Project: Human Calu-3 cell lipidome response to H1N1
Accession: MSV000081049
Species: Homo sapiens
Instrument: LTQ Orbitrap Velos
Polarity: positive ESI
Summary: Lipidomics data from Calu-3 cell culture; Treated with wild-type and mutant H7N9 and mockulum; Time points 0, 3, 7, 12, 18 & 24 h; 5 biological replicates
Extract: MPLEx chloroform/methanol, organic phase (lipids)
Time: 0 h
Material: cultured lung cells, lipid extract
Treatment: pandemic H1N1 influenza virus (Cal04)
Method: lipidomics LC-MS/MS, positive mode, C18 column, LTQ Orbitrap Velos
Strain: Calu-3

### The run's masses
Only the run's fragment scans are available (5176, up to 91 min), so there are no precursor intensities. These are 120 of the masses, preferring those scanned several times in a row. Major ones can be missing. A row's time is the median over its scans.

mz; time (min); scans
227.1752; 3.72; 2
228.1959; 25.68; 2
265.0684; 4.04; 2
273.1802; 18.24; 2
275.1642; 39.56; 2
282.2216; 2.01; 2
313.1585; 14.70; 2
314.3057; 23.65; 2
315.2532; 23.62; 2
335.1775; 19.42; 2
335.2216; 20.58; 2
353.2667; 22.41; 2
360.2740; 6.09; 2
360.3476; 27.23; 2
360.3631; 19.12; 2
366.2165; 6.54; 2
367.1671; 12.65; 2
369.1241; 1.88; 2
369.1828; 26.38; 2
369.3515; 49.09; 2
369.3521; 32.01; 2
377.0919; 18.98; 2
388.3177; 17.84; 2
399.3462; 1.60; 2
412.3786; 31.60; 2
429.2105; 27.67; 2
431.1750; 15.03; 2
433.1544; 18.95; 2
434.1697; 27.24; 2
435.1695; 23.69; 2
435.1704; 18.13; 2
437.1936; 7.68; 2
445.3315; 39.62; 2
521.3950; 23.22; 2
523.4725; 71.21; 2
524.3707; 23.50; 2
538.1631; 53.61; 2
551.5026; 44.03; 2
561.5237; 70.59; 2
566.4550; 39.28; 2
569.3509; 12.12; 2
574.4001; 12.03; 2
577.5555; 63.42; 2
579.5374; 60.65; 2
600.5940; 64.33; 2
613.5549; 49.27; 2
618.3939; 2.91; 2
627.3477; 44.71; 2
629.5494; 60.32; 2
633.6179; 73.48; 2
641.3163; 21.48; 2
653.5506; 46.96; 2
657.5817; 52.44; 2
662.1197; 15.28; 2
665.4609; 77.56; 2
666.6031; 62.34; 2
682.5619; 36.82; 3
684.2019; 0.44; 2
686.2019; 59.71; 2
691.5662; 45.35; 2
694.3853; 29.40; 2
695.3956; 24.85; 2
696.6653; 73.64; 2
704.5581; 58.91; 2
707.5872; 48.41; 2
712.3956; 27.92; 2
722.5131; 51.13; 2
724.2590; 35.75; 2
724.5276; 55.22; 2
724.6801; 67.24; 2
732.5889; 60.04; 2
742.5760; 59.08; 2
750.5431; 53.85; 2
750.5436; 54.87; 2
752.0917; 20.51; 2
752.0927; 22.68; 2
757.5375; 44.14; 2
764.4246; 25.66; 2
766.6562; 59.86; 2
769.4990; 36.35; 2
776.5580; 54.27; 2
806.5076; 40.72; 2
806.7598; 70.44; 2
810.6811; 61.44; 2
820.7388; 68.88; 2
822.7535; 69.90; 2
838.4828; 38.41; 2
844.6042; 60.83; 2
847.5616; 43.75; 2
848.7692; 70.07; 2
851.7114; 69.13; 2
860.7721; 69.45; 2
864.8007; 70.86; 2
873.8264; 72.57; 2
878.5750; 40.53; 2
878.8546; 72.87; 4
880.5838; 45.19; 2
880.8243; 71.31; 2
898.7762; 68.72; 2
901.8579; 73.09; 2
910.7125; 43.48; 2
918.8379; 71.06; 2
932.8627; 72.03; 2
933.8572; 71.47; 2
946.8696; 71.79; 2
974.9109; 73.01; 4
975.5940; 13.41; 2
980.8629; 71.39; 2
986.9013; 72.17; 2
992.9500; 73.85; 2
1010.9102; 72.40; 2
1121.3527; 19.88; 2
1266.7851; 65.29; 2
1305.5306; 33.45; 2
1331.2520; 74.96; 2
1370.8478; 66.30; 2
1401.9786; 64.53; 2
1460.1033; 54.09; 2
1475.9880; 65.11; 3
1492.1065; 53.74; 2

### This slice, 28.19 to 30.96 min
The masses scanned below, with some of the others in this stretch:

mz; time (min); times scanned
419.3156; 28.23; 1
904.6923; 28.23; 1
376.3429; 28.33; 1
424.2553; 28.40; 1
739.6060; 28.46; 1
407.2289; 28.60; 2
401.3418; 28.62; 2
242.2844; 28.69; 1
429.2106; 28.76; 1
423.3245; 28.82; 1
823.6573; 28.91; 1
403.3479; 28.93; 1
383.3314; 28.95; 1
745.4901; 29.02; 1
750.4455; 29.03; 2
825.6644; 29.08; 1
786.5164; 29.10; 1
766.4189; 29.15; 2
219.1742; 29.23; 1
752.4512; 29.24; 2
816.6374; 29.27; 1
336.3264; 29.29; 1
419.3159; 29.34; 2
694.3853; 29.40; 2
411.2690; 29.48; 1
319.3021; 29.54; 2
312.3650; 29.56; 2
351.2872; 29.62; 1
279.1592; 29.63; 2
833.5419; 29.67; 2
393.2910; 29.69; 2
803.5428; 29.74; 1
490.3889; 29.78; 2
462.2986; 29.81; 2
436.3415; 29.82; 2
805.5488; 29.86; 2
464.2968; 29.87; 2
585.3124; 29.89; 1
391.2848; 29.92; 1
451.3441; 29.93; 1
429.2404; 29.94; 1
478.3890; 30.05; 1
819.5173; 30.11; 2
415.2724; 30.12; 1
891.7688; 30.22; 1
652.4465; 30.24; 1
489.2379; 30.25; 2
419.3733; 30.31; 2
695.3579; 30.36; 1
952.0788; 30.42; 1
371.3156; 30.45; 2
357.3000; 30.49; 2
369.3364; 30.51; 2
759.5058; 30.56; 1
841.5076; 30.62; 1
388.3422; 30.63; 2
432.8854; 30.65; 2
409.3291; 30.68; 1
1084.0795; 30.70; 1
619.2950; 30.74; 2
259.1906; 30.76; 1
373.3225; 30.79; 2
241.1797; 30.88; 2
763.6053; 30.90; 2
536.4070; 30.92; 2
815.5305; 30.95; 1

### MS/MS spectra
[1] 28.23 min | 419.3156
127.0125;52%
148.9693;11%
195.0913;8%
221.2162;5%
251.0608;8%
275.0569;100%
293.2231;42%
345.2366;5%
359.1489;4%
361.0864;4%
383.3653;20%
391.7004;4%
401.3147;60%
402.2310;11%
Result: Ion formula C26H43O4+; adduct and structure open. This scan alone may not settle the call. Much of the strong signal is not assigned to this ion.

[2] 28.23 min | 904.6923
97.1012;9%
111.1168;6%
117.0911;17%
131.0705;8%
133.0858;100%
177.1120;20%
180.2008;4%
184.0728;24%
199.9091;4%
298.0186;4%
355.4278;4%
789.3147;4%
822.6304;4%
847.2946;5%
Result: Likely formula C46H94O15 ([M+NH4]+, ion C46H98NO15+). Confidence 0.83.
Possible structures for C46H94O15 [M+NH4]+ (probability):
  CCCCCCCCCCCCCCCCCCOCCOCCOCCOCCOCCOCCOCCOCCOCCOCCOCCOCCOCCOCCO (0.55)
  not listed (0.45)
Peak formulas, by exact mass:
  97.1012 C7H13+
  111.1168 C8H15+
  117.0911 C6H13O2+
  131.0705 C6H11O3+
  133.0858 C6H13O3+
  177.1120 C8H17O4+

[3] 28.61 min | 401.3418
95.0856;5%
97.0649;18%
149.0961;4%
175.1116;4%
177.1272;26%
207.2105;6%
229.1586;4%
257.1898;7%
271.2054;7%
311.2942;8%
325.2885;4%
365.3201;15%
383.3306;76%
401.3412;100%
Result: Formula C27H44O2, ion [M+H]+. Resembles 7-alpha-hydroxy-4-cholesten-3-one (CC(C)CCCC(C)C1CCC2C3C(O)CC4=CC(=O)CCC4(C)C3CCC12C) but not peak for peak; possibly an isomer. Alternative with the same formula: 7alpha-Hydroxy-4-cholesten-3-one (CC(C)CCCC(C)C1CCC2C3C(O)C=C4CC(=O)CCC4(C)C3CCC12C). Compound class: Lipids and lipid-like molecules / Steroids and steroid derivatives.
Peak formulas, by exact mass:
  95.0856 C7H11+
  97.0649 C6H9O+
  149.0961 C10H13O+
  175.1116 C12H15O+
  177.1272 C12H17O+
  207.2105 C15H27+
  229.1586 C16H21O+
  257.1898 C18H25O+
  271.2054 C19H27O+
  325.2885 C24H37+ loss of C3H8O2
  365.3201 C27H41+ loss of 2 H2O
  383.3306 C27H43O+ loss of H2O
  401.3412 C27H45O2+ precursor

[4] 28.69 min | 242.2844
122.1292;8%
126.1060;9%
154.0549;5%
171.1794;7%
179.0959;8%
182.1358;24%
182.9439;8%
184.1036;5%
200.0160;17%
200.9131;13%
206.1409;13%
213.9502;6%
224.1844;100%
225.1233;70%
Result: Ion formula C16H36N+; adduct and structure open.

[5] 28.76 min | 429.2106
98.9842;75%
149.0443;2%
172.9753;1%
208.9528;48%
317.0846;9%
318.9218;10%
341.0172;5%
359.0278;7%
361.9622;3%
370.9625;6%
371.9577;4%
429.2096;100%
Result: Likely formula C20H38O4S2 ([M+Na]+, ion C20H38NaO4S2+). This ion alone may not settle the call. Confidence 0.89.
Peak formulas, by exact mass:
  317.0846 C12H22NaO4S2+
  429.2096 C20H38NaO4S2+ precursor

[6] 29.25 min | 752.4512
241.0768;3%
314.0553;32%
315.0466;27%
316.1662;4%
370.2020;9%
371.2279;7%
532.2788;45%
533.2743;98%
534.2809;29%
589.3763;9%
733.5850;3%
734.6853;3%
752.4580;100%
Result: Ranked ion formulas (unconfirmed): C40H67NO10P+ 0.28. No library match.

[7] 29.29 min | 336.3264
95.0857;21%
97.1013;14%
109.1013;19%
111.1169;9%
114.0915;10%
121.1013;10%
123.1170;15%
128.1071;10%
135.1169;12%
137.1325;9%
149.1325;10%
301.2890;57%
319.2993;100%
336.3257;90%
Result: Ion formula C22H42NO+; adduct and structure open. Confidence 0.99.
Peak formulas, by exact mass:
  95.0857 C7H11+
  97.1013 C7H13+
  109.1013 C8H13+
  111.1169 C8H15+
  114.0915 C6H12NO+
  121.1013 C9H13+
  123.1170 C9H15+
  128.1071 C7H14NO+
  135.1169 C10H15+
  137.1325 C10H17+
  149.1325 C11H17+
  301.2890 C22H37+ loss of H2O + NH3
  319.2993 C22H39O+ loss of NH3
  336.3257 C22H42NO+ precursor

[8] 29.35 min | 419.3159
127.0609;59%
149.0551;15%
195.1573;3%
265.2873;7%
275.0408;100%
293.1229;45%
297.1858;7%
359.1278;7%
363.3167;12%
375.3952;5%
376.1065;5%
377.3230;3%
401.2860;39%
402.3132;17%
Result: Ion formula C26H43O4+; adduct and structure open. This scan alone may not settle the call. Much of the strong signal is not assigned to this ion.

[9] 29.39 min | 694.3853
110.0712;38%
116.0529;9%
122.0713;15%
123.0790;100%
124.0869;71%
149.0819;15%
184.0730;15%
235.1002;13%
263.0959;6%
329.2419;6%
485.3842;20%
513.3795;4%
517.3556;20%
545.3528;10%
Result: Small ions: 149.0819 C7H9N4+, 124.0869 C6H10N3+, 122.0713 C6H8N3+, 110.0712 C5H8N3+. No formula scored well. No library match.

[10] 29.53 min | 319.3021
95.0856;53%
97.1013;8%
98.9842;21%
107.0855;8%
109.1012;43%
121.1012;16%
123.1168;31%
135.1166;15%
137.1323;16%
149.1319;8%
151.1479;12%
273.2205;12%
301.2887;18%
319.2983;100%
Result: Small ions: 109.1012 C8H13+, 107.0855 C8H11+, 97.1013 C7H13+, 95.0856 C7H11+. No formula scored well. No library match.

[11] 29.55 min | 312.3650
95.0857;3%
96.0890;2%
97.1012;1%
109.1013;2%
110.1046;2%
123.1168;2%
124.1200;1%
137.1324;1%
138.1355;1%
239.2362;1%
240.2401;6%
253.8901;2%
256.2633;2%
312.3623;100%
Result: Small ions: 109.1013 C8H13+, 97.1012 C7H13+, 95.0857 C7H11+. No formula scored well. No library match.

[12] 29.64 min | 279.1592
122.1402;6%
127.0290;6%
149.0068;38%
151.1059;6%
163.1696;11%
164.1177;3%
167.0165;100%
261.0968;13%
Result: Ion formula C16H23O4+; adduct and structure open. This scan alone may not settle the call. Much of the strong signal is not assigned to this ion.

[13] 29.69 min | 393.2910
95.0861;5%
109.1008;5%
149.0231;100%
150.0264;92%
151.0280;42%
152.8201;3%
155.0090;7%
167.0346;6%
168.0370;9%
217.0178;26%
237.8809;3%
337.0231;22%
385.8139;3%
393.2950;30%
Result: Small ions: 109.1008 C8H13+, 95.0861 C7H11+. No formula scored well. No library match.

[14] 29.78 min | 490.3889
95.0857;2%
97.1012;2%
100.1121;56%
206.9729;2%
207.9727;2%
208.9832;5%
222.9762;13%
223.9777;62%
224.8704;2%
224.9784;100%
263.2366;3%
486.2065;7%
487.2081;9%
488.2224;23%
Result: Best ion formula, uncertain: C30H52NO4+. This scan alone may not settle the call. Much of the strong signal is not assigned to this ion.

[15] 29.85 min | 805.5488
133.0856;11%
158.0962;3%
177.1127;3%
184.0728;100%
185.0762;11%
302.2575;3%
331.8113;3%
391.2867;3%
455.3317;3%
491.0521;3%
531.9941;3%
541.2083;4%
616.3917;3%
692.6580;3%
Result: Best ion formula, uncertain: C45H78N2O8P+. Confidence 0.81.
Peak formulas, by exact mass:
  184.0728 C5H15NO4P+

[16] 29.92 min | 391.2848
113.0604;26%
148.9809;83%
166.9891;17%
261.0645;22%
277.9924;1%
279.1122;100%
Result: Best ion formula, uncertain: C24H39O4+. Much of the strong signal is not assigned to this ion.

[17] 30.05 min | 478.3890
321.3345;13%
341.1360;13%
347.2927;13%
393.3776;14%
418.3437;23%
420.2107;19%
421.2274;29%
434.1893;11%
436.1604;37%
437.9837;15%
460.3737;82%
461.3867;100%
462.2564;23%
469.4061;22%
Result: Ion formula C29H52NO4+; adduct and structure open.

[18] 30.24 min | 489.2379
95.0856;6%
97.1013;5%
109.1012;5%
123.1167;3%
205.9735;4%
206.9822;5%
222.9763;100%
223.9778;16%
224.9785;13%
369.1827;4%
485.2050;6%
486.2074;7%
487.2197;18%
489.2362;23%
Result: Small ions: 97.1013 C7H13+, 95.0856 C7H11+. No formula scored well. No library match.

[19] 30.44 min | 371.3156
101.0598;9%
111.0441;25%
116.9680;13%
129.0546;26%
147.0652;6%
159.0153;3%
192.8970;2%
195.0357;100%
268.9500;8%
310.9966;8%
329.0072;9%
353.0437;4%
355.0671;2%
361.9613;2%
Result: Ion formula C22H43O4+; adduct and structure open. Much of the strong signal is not assigned to this ion.

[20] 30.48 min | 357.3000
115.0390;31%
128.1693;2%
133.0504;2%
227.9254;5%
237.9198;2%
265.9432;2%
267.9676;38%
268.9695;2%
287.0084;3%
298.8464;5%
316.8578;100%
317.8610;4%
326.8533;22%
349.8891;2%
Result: Best ion formula, uncertain: C21H41O4+. Much of the strong signal is not assigned to this ion.

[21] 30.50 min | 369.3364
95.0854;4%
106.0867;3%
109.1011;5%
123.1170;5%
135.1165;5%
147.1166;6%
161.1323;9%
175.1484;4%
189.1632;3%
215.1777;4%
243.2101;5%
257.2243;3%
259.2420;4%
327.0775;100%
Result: Small ions: 161.1323 C12H17+, 147.1166 C11H15+, 135.1165 C10H15+, 109.1011 C8H13+. No formula scored well. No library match.

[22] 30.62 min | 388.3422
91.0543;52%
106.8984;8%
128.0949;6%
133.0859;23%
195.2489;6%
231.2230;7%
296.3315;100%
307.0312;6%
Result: Best ion formula, uncertain: C22H46NO4+. This scan alone may not settle the call. Confidence 0.75.
Peak formulas, by exact mass:
  91.0543 C7H7+
  296.3315 C20H42N+ loss of C2H4O4

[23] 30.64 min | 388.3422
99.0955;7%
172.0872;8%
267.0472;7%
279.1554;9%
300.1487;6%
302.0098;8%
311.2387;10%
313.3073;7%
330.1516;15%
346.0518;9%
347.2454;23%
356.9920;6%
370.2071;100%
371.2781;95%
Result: Best ion formula, uncertain: C22H46NO4+. This scan alone may not settle the call.

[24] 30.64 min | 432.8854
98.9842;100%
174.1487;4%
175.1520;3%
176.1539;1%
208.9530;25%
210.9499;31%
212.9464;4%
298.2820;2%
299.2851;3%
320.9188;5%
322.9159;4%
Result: Reads as inorganic or metal-containing ion. Confidence 0.80.

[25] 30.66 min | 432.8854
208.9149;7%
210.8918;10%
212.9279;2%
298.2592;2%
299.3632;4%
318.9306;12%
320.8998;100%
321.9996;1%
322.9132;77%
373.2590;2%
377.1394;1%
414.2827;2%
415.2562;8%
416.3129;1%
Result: Reads as inorganic or metal-containing ion. This scan alone may not settle the call. Confidence 0.78.

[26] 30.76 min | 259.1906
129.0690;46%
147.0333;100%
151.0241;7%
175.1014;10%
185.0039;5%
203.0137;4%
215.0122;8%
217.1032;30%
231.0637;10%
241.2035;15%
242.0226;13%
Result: Best ion formula, uncertain: C14H27O4+. This ion alone may not settle the call. Much of the strong signal is not assigned to this ion.

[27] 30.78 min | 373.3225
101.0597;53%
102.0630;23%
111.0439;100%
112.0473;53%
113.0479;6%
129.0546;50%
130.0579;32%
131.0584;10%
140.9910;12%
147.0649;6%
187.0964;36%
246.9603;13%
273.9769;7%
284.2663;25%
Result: Small ions: 129.0546 C6H9O3+, 111.0439 C6H7O2+, 101.0597 C5H9O2+. No formula scored well. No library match.

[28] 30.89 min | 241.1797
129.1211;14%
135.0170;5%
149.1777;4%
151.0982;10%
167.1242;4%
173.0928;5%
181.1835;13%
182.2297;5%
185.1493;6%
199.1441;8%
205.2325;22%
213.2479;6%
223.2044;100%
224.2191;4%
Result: Best ion formula, uncertain: C14H25O3+. This scan alone may not settle the call. Much of the strong signal is not assigned to this ion.

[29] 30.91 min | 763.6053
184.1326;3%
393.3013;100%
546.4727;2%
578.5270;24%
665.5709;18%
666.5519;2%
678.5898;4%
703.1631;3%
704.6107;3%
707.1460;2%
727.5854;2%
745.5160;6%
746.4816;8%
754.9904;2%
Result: Best ion formula, uncertain: C44H84NaO8+. This ion alone may not settle the call. Confidence 0.66.
Peak formulas, by exact mass:
  393.3013 C24H41O4+

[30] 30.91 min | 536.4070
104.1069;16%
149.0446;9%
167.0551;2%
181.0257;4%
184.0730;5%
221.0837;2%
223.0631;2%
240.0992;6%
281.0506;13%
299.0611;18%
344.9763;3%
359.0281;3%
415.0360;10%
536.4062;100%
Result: Small ions: 149.0446 C5H9O5+, 104.1069 C5H14NO+. No formula scored well. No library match.

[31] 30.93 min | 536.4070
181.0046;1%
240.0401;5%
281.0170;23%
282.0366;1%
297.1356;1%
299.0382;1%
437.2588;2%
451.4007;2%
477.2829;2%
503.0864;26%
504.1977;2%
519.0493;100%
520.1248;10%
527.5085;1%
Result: Ion formula C28H59NO6P+; adduct and structure open. This scan alone may not settle the call.

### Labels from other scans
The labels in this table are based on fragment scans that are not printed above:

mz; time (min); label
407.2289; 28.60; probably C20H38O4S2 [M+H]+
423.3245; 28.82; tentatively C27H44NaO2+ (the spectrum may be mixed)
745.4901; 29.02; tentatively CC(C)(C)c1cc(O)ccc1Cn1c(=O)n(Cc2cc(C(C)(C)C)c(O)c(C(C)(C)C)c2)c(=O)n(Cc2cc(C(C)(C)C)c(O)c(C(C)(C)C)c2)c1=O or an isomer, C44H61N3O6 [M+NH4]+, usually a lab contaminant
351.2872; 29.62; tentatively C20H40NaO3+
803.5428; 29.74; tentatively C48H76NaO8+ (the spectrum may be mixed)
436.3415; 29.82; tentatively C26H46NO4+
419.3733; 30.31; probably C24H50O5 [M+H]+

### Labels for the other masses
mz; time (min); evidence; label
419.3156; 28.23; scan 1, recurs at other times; probably C26H43O4+ (the spectrum may be mixed) (perhaps background, or a peak's tail)
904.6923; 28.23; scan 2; probably C46H94O15 [M+NH4]+
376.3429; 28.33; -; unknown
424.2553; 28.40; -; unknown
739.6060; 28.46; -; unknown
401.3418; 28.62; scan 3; tentatively 7-alpha-hydroxy-4-cholesten-3-one or an isomer, C27H44O2 [M+H]+
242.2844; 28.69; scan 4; probably C16H36N+
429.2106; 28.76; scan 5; probably C20H38O4S2 [M+Na]+
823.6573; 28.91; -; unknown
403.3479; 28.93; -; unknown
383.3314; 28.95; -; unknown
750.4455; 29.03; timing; probably [M+Na]+ of the molecule that gives 745.4901 (C44H61N3O6), usually a lab contaminant
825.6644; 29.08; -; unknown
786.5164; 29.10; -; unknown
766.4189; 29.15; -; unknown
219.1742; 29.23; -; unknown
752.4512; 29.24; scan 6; unknown
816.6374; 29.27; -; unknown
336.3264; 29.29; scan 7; C22H42NO+
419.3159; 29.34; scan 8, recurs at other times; probably C26H43O4+ (the spectrum may be mixed) (perhaps background, or a peak's tail)
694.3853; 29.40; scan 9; unknown
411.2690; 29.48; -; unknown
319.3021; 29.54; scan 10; unknown
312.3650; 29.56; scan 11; unknown
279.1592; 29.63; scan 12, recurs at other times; probably C16H23O4+ (the spectrum may be mixed) (perhaps background, or a peak's tail)
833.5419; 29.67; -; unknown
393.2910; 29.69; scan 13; unknown
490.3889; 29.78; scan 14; tentatively C30H52NO4+ (the spectrum may be mixed)
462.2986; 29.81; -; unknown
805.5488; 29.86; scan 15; tentatively C45H78N2O8P+
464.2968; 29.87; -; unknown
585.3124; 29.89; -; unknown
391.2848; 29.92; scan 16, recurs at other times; tentatively C24H39O4+ (the spectrum may be mixed) (perhaps background, or a peak's tail)
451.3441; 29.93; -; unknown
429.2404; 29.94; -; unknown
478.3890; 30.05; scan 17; probably C29H52NO4+
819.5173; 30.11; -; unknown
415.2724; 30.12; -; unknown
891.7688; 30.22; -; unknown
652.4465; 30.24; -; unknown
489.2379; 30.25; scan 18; unknown
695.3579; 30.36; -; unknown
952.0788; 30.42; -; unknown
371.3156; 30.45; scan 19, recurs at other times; probably C22H43O4+ (the spectrum may be mixed) (perhaps background, or a peak's tail)
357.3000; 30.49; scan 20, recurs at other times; tentatively C21H41O4+ (the spectrum may be mixed) (perhaps background, or a peak's tail)
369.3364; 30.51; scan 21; unknown
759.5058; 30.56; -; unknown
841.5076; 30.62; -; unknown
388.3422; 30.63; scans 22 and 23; tentatively C22H46NO4+
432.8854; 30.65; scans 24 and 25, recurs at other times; probably an inorganic or metal-containing ion (perhaps background, or a peak's tail)
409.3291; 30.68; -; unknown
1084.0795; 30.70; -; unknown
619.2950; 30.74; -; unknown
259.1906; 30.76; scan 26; tentatively C14H27O4+ (the spectrum may be mixed)
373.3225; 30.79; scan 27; unknown
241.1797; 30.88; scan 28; tentatively C14H25O3+ (the spectrum may be mixed)
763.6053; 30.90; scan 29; tentatively C44H84NaO8+
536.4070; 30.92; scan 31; probably C28H59NO6P+
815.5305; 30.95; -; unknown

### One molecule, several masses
- At 29.02 min, 2 masses probably come from one molecule, tentatively CC(C)(C)c1cc(O)ccc1Cn1c(=O)n(Cc2cc(C(C)(C)C)c(O)c(C(C)(C)C)c2)c(=O)n(Cc2cc(C(C)(C)C)c(O)c(C(C)(C)C)c2)c1=O or an isomer (C44H61N3O6), usually a lab contaminant: 745.4901 [M+NH4]+ and 750.4455 [M+Na]+.